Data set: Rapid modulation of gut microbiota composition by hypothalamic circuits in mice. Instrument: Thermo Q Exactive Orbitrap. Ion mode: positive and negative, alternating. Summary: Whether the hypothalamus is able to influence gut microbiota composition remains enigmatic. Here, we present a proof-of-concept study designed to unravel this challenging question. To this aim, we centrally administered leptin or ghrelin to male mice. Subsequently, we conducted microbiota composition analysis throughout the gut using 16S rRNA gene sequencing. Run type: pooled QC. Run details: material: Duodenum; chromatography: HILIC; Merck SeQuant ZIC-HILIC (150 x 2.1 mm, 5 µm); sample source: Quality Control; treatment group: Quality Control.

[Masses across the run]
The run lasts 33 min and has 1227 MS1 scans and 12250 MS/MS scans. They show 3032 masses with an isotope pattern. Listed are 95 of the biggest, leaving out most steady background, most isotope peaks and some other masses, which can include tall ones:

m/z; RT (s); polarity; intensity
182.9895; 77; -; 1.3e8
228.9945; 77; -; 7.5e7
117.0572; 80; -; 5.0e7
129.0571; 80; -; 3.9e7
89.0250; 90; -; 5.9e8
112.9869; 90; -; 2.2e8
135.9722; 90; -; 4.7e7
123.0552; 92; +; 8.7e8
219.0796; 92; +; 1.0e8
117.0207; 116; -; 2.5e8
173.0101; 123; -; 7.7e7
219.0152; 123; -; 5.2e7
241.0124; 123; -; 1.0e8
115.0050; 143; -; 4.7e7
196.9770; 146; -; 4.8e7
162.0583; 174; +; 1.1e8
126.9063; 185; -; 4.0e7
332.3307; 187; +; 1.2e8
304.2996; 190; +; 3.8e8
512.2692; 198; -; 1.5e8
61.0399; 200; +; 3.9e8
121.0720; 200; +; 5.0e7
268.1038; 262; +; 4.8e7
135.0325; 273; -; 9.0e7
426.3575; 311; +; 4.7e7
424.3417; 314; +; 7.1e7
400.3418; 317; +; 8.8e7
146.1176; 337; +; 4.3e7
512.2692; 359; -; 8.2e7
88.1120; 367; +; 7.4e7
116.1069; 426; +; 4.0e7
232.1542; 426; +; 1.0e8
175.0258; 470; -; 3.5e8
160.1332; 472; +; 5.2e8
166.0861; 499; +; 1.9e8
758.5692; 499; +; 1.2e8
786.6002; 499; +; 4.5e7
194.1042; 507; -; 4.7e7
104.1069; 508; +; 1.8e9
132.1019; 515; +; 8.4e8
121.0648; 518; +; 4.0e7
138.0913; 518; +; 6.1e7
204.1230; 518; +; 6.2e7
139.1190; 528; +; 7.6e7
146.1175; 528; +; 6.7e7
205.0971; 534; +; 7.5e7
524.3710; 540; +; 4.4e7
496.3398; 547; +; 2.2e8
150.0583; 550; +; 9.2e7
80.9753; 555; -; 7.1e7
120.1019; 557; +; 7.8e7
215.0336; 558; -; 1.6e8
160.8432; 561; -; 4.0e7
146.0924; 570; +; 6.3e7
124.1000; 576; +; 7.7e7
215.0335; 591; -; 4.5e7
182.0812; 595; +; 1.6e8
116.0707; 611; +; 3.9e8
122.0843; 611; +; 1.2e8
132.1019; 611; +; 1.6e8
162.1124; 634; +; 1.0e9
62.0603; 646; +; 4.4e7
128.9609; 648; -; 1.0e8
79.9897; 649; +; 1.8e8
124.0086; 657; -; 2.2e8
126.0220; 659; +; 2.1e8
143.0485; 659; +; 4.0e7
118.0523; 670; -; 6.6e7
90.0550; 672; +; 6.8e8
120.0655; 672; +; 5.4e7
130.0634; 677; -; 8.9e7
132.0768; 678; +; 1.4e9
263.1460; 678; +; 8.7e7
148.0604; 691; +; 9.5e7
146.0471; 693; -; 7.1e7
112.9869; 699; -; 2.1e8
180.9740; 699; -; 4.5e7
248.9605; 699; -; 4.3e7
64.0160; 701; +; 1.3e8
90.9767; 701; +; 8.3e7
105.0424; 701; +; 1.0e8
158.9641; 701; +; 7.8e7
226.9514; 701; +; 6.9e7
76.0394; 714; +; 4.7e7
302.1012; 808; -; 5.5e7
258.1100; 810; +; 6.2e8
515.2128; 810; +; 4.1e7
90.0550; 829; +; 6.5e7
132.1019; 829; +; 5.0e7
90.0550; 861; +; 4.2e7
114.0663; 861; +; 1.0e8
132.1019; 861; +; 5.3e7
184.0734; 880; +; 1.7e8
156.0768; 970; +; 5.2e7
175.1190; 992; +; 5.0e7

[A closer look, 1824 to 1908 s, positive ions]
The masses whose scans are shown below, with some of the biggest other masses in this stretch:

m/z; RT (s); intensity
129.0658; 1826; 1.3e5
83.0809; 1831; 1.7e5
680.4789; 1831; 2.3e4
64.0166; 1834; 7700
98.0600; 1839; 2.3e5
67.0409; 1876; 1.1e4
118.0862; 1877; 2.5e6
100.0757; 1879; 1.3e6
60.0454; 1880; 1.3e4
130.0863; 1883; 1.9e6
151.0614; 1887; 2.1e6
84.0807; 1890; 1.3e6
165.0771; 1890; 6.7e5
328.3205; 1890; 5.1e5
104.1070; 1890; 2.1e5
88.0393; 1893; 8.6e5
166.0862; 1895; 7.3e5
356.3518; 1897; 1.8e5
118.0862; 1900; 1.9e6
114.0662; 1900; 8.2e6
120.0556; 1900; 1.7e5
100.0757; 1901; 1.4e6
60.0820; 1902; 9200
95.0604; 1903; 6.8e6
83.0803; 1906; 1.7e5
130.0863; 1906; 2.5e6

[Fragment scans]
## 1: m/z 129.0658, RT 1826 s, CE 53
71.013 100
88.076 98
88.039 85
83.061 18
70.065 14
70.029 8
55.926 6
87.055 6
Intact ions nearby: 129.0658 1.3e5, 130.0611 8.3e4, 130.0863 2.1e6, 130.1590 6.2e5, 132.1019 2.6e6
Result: Composition C5H9N2O2+; not identified further. Estimated probability 1.00.
Peak assignments:
- 70.029 C3H4NO+ loss of C2H5NO
- 70.065 C4H8N+ loss of CHNO2
- 71.013 C3H3O2+ loss of C2H6N2
- 83.061 C4H7N2+ loss of CH2O2
- 87.055 C3H7N2O+ loss of C2H2O
- 88.039 C3H6NO2+ loss of C2H3N

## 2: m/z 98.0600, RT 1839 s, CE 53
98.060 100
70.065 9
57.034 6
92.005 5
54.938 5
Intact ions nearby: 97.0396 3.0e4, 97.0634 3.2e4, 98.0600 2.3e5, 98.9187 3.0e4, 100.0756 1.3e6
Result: Composition C5H8NO+; not identified further. Estimated probability 1.00.
Peak assignments:
- 57.034 C3H5O+ loss of C2H3N
- 70.065 C4H8N+ loss of CO
- 98.060 precursor

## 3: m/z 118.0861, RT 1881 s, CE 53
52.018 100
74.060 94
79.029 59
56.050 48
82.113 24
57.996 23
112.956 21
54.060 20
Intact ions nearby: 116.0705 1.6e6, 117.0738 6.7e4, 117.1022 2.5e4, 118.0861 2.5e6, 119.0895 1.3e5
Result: Composition C5H12NO2+; not identified further. Estimated probability 0.99.
Peak assignments:
- 52.018 C3H2N+
- 56.050 C3H6N+ loss of C2H6O2
- 74.060 C3H8NO+ loss of C2H4O

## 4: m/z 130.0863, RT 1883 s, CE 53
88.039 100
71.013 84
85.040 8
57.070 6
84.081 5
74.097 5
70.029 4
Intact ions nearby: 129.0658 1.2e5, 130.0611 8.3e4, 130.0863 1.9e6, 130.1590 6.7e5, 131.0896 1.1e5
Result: C6H12NO2+; most likely C6H11NO2 as [M+H]+. No structure assigned. Estimated probability 0.95.
Ranked candidates for C6H11NO2 [M+H]+:
- CC(C)NC(=O)C=CO (in silico) (0.09)
- 3-propoxyprop-2-enamide, CCCOC=CC(N)=O (0.03)
- 3-hydroxy-N-propylprop-2-enamide, CCCNC(=O)C=CO (0.03)
- other (0.85)
Peak assignments:
- 57.070 C4H9+ loss of C2H3NO2
- 71.013 C3H3O2+ loss of C3H9N
- 74.097 C4H12N+ loss of C2O2
- 84.081 C5H10N+ loss of CH2O2
- 88.039 C3H6NO2+ loss of C3H6

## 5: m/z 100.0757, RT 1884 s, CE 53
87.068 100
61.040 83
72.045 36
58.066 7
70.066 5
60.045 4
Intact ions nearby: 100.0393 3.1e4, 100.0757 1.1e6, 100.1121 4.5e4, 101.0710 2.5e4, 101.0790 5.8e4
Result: Composition C5H10NO+; not identified further. Estimated probability 0.90.
Peak assignments:
- 58.066 C3H8N+ loss of C2H2O
- 70.066 C4H8N+ loss of CH2O
- 72.045 C3H6NO+ loss of C2H4

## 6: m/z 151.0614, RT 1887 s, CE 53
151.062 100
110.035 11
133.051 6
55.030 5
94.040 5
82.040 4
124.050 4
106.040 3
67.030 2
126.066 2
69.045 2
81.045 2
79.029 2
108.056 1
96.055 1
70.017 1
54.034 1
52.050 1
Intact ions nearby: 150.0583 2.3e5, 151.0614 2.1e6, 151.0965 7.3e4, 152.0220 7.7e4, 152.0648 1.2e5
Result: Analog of Hypoxanthine (O=c1[nH]cnc2[nH]cnc12); mass difference +14.0157, +CH2. 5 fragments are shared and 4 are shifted. So [M+H]+ of C6H6N4O. Treat the relationship as a lead only.
Peak assignments:
- 54.034 C3H4N+ loss of C3H3N3O
- 55.030 C2H3N2+ loss of C4H4N2O
- 67.030 C3H3N2+ loss of C3H4N2O
- 69.045 C3H5N2+ loss of C3H2N2O
- 79.029 C4H3N2+ loss of C2H4N2O
- 81.045 C4H5N2+ loss of C2H2N2O
- 82.040 C3H4N3+ loss of C3H3NO
- 94.040 C4H4N3+ loss of C2H3NO
- 96.055 C4H6N3+ loss of C2HNO
- 106.040 C5H4N3+ loss of CH3NO
- 108.056 C5H6N3+ loss of HNCO
- 110.035 C4H4N3O+ loss of C2H3N
- 124.050 C5H6N3O+ loss of HCN
- 133.051 C6H5N4+ loss of H2O
- 151.062 precursor

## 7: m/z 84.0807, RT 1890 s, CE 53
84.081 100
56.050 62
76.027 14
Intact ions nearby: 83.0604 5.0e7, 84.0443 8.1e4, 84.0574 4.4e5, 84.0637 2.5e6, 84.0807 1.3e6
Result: Composition C5H10N+; not identified further. Possibly formed in the source. Estimated probability 1.00.
Peak assignments:
- 56.050 C3H6N+ loss of C2H4
- 84.081 precursor

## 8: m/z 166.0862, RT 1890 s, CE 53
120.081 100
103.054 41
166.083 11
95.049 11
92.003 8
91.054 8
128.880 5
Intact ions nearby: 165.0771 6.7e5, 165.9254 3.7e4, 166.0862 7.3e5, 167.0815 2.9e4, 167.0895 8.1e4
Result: C9H11NO2, seen as [M+H]+; assigned to Phenylalanine, NC(Cc1ccccc1)C(=O)O. Estimated probability 0.94.
Ranked candidates for C9H11NO2 [M+H]+:
- Phenylalanine, NC(Cc1ccccc1)C(=O)O (0.94)
- other (0.06)
Peak assignments:
- 91.054 C7H7+ benzyl/tropylium
- 95.049 C6H7O+ loss of C3H5NO
- 103.054 C8H7+ loss of CH5NO2
- 120.081 C8H10N+ phenylalanine immonium

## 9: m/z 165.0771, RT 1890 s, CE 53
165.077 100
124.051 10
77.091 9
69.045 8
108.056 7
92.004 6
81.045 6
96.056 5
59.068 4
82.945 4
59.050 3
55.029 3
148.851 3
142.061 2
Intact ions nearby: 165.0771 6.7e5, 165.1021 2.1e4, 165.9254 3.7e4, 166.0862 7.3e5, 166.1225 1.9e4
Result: Composition C7H9N4O+; not identified further. Estimated probability 0.97.
Peak assignments:
- 55.029 C2H3N2+
- 59.050 C3H7O+
- 69.045 C3H5N2+ loss of C4H4N2O
- 81.045 C4H5N2+ loss of C3H4N2O
- 96.056 C4H6N3+ loss of C3H3NO
- 108.056 C5H6N3+ loss of C2H3NO
- 124.051 C5H6N3O+ loss of C2H3N
- 165.077 precursor

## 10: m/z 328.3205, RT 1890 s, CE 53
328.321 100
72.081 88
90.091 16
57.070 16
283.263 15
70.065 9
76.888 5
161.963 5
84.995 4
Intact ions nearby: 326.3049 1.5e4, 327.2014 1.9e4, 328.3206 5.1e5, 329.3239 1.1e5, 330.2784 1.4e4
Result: C20H42NO2+; most likely C20H41NO2 as [M+H]+. No structure assigned. Estimated probability 0.98.
Ranked candidates for C20H41NO2 [M+H]+:
- 2-(dimethylamino)ethyl hexadecanoate, CCCCCCCCCCCCCCCC(=O)OCCN(C)C (0.16)
- 1-(dimethylamino)ethyl hexadecanoate, CCCCCCCCCCCCCCCC(=O)OC(C)N(C)C (0.09)
- other (0.75)
Peak assignments:
- 57.070 C4H9+
- 70.065 C4H8N+
- 72.081 C4H10N+
- 90.091 C4H12NO+
- 283.263 C18H35O2+ loss of C2H7N
- 328.321 precursor

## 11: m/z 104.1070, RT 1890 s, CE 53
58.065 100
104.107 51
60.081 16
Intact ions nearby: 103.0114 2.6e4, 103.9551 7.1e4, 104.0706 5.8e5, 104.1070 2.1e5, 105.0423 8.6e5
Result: Composition C5H14NO+; not identified further. Estimated probability 1.00. Likely class: Organonitrogen compounds.
Peak assignments:
- 58.065 C3H8N+ loss of C2H6O
- 60.081 C3H10N+ loss of C2H4O
- 104.107 precursor

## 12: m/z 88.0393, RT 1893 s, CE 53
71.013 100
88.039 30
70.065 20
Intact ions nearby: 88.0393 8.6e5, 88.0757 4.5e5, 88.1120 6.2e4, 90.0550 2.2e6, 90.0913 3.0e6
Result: Composition C3H6NO2+; not identified further. Estimated probability 1.00.
Peak assignments:
- 71.013 C3H3O2+ loss of NH3
- 88.039 precursor

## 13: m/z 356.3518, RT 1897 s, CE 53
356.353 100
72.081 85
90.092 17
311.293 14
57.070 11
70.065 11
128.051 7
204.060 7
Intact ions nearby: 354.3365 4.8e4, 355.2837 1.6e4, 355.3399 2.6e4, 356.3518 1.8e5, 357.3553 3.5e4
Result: C22H46NO2+; most likely C22H45NO2 as [M+H]+. No structure assigned. Estimated probability 0.99. Likely class: Fatty Acyls.
Ranked candidates for C22H45NO2 [M+H]+:
- 2-(dimethylamino)ethyl octadecanoate, CCCCCCCCCCCCCCCCCC(=O)OCCN(C)C (0.28)
- 1-(dimethylamino)ethyl octadecanoate, CCCCCCCCCCCCCCCCCC(=O)OC(C)N(C)C (0.04)
- other (0.68)
Peak assignments:
- 57.070 C4H9+
- 70.065 C4H8N+
- 72.081 C4H10N+
- 90.092 C4H12NO+
- 356.353 precursor

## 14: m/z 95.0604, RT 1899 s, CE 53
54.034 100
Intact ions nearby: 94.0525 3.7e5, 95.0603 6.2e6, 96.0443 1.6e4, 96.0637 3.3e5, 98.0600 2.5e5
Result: Composition C5H7N2+; not identified further. Estimated probability 1.00.
Peak assignments:
- 54.034 C3H4N+ loss of C2H3N

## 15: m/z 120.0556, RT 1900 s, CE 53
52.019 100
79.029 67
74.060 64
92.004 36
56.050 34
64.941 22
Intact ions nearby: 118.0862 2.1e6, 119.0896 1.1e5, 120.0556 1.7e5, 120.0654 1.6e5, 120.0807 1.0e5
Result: Composition C6H6N3+; not identified further. Estimated probability 0.99.
Peak assignments:
- 52.019 C3H2N+ loss of C3H4N2
- 79.029 C4H3N2+ loss of C2H3N

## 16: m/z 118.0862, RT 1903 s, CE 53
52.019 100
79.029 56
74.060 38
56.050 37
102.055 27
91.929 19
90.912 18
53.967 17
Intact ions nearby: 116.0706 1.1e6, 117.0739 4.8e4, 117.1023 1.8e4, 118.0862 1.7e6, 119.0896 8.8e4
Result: Composition C5H12NO2+; not identified further. Estimated probability 0.99.
Peak assignments:
- 52.019 C3H2N+
- 56.050 C3H6N+ loss of C2H6O2
- 74.060 C3H8NO+ loss of C2H4O
- 102.055 C4H8NO2+ loss of CH4

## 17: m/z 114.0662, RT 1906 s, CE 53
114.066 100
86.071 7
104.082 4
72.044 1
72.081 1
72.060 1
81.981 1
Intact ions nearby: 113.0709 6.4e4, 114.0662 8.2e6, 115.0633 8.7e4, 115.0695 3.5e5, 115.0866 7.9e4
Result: Composition C4H8N3O+; not identified further. Estimated probability 1.00.
Ranked candidates:
- Creatinine, Cn1cc(O)nc1N as [M+H]+ (0.14)
- Creatine, CN(CC(=O)O)C(=N)N as [M+H-H2O]+ (0.12)
- other (0.74)
Peak assignments:
- 72.044 C3H6NO+ loss of CH2N2
- 86.071 C3H8N3+ loss of CO
- 114.066 precursor

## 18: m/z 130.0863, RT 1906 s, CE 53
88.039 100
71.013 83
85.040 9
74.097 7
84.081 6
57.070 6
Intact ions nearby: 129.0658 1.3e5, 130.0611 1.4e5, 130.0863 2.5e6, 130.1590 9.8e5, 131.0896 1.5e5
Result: C6H12NO2+; most likely C6H11NO2 as [M+H]+. No structure assigned. Estimated probability 0.95.
Ranked candidates for C6H11NO2 [M+H]+:
- CC(C)NC(=O)C=CO (in silico) (0.09)
- 3-propoxyprop-2-enamide, CCCOC=CC(N)=O (0.03)
- 3-hydroxy-N-propylprop-2-enamide, CCCNC(=O)C=CO (0.03)
- other (0.85)
Peak assignments:
- 57.070 C4H9+ loss of C2H3NO2
- 71.013 C3H3O2+ loss of C3H9N
- 74.097 C4H12N+ loss of C2O2
- 84.081 C5H10N+ loss of CH2O2
- 88.039 C3H6NO2+ loss of C3H6

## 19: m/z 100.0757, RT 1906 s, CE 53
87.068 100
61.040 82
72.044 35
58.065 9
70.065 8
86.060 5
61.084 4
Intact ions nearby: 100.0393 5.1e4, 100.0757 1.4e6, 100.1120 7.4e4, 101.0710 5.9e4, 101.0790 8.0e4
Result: Composition C5H10NO+; not identified further. Estimated probability 0.90.
Peak assignments:
- 58.065 C3H8N+ loss of C2H2O
- 70.065 C4H8N+ loss of CH2O
- 72.044 C3H6NO+ loss of C2H4
- 86.060 C4H8NO+ loss of CH2

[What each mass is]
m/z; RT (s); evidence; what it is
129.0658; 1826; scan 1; C5H9N2O2+
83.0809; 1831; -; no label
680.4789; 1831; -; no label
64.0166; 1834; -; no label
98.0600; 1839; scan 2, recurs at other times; C5H8NO+ (perhaps background, or a peak's tail)
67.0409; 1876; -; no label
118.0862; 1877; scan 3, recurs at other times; C5H12NO2+ (perhaps background, or a peak's tail)
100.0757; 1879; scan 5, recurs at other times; C5H10NO+ (perhaps background, or a peak's tail)
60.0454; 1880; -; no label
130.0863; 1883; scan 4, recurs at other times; probably C6H11NO2 [M+H]+ (perhaps background, or a peak's tail)
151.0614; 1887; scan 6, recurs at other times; probably C6H6N4O [M+H]+ (perhaps background, or a peak's tail)
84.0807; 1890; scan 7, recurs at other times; C5H10N+ (perhaps background, or a peak's tail)
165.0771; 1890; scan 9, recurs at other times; C7H9N4O+ (perhaps background, or a peak's tail)
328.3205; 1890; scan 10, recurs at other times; probably C20H41NO2 [M+H]+ (perhaps background, or a peak's tail)
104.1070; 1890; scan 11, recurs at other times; C5H14NO+ (perhaps background, or a peak's tail)
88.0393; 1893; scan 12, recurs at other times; C3H6NO2+ (perhaps background, or a peak's tail)
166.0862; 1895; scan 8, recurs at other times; Phenylalanine, C9H11NO2 [M+H]+ (perhaps background, or a peak's tail)
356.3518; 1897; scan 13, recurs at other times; probably C22H45NO2 [M+H]+ (perhaps background, or a peak's tail)
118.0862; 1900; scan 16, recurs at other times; C5H12NO2+ (perhaps background, or a peak's tail)
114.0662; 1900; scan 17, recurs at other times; C4H8N3O+ (perhaps background, or a peak's tail)
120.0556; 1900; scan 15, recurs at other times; C6H6N3+ (perhaps background, or a peak's tail)
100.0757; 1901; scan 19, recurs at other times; C5H10NO+ (perhaps background, or a peak's tail)
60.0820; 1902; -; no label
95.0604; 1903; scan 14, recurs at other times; C5H7N2+ (perhaps background, or a peak's tail)
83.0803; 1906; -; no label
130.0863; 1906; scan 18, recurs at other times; probably C6H11NO2 [M+H]+ (perhaps background, or a peak's tail)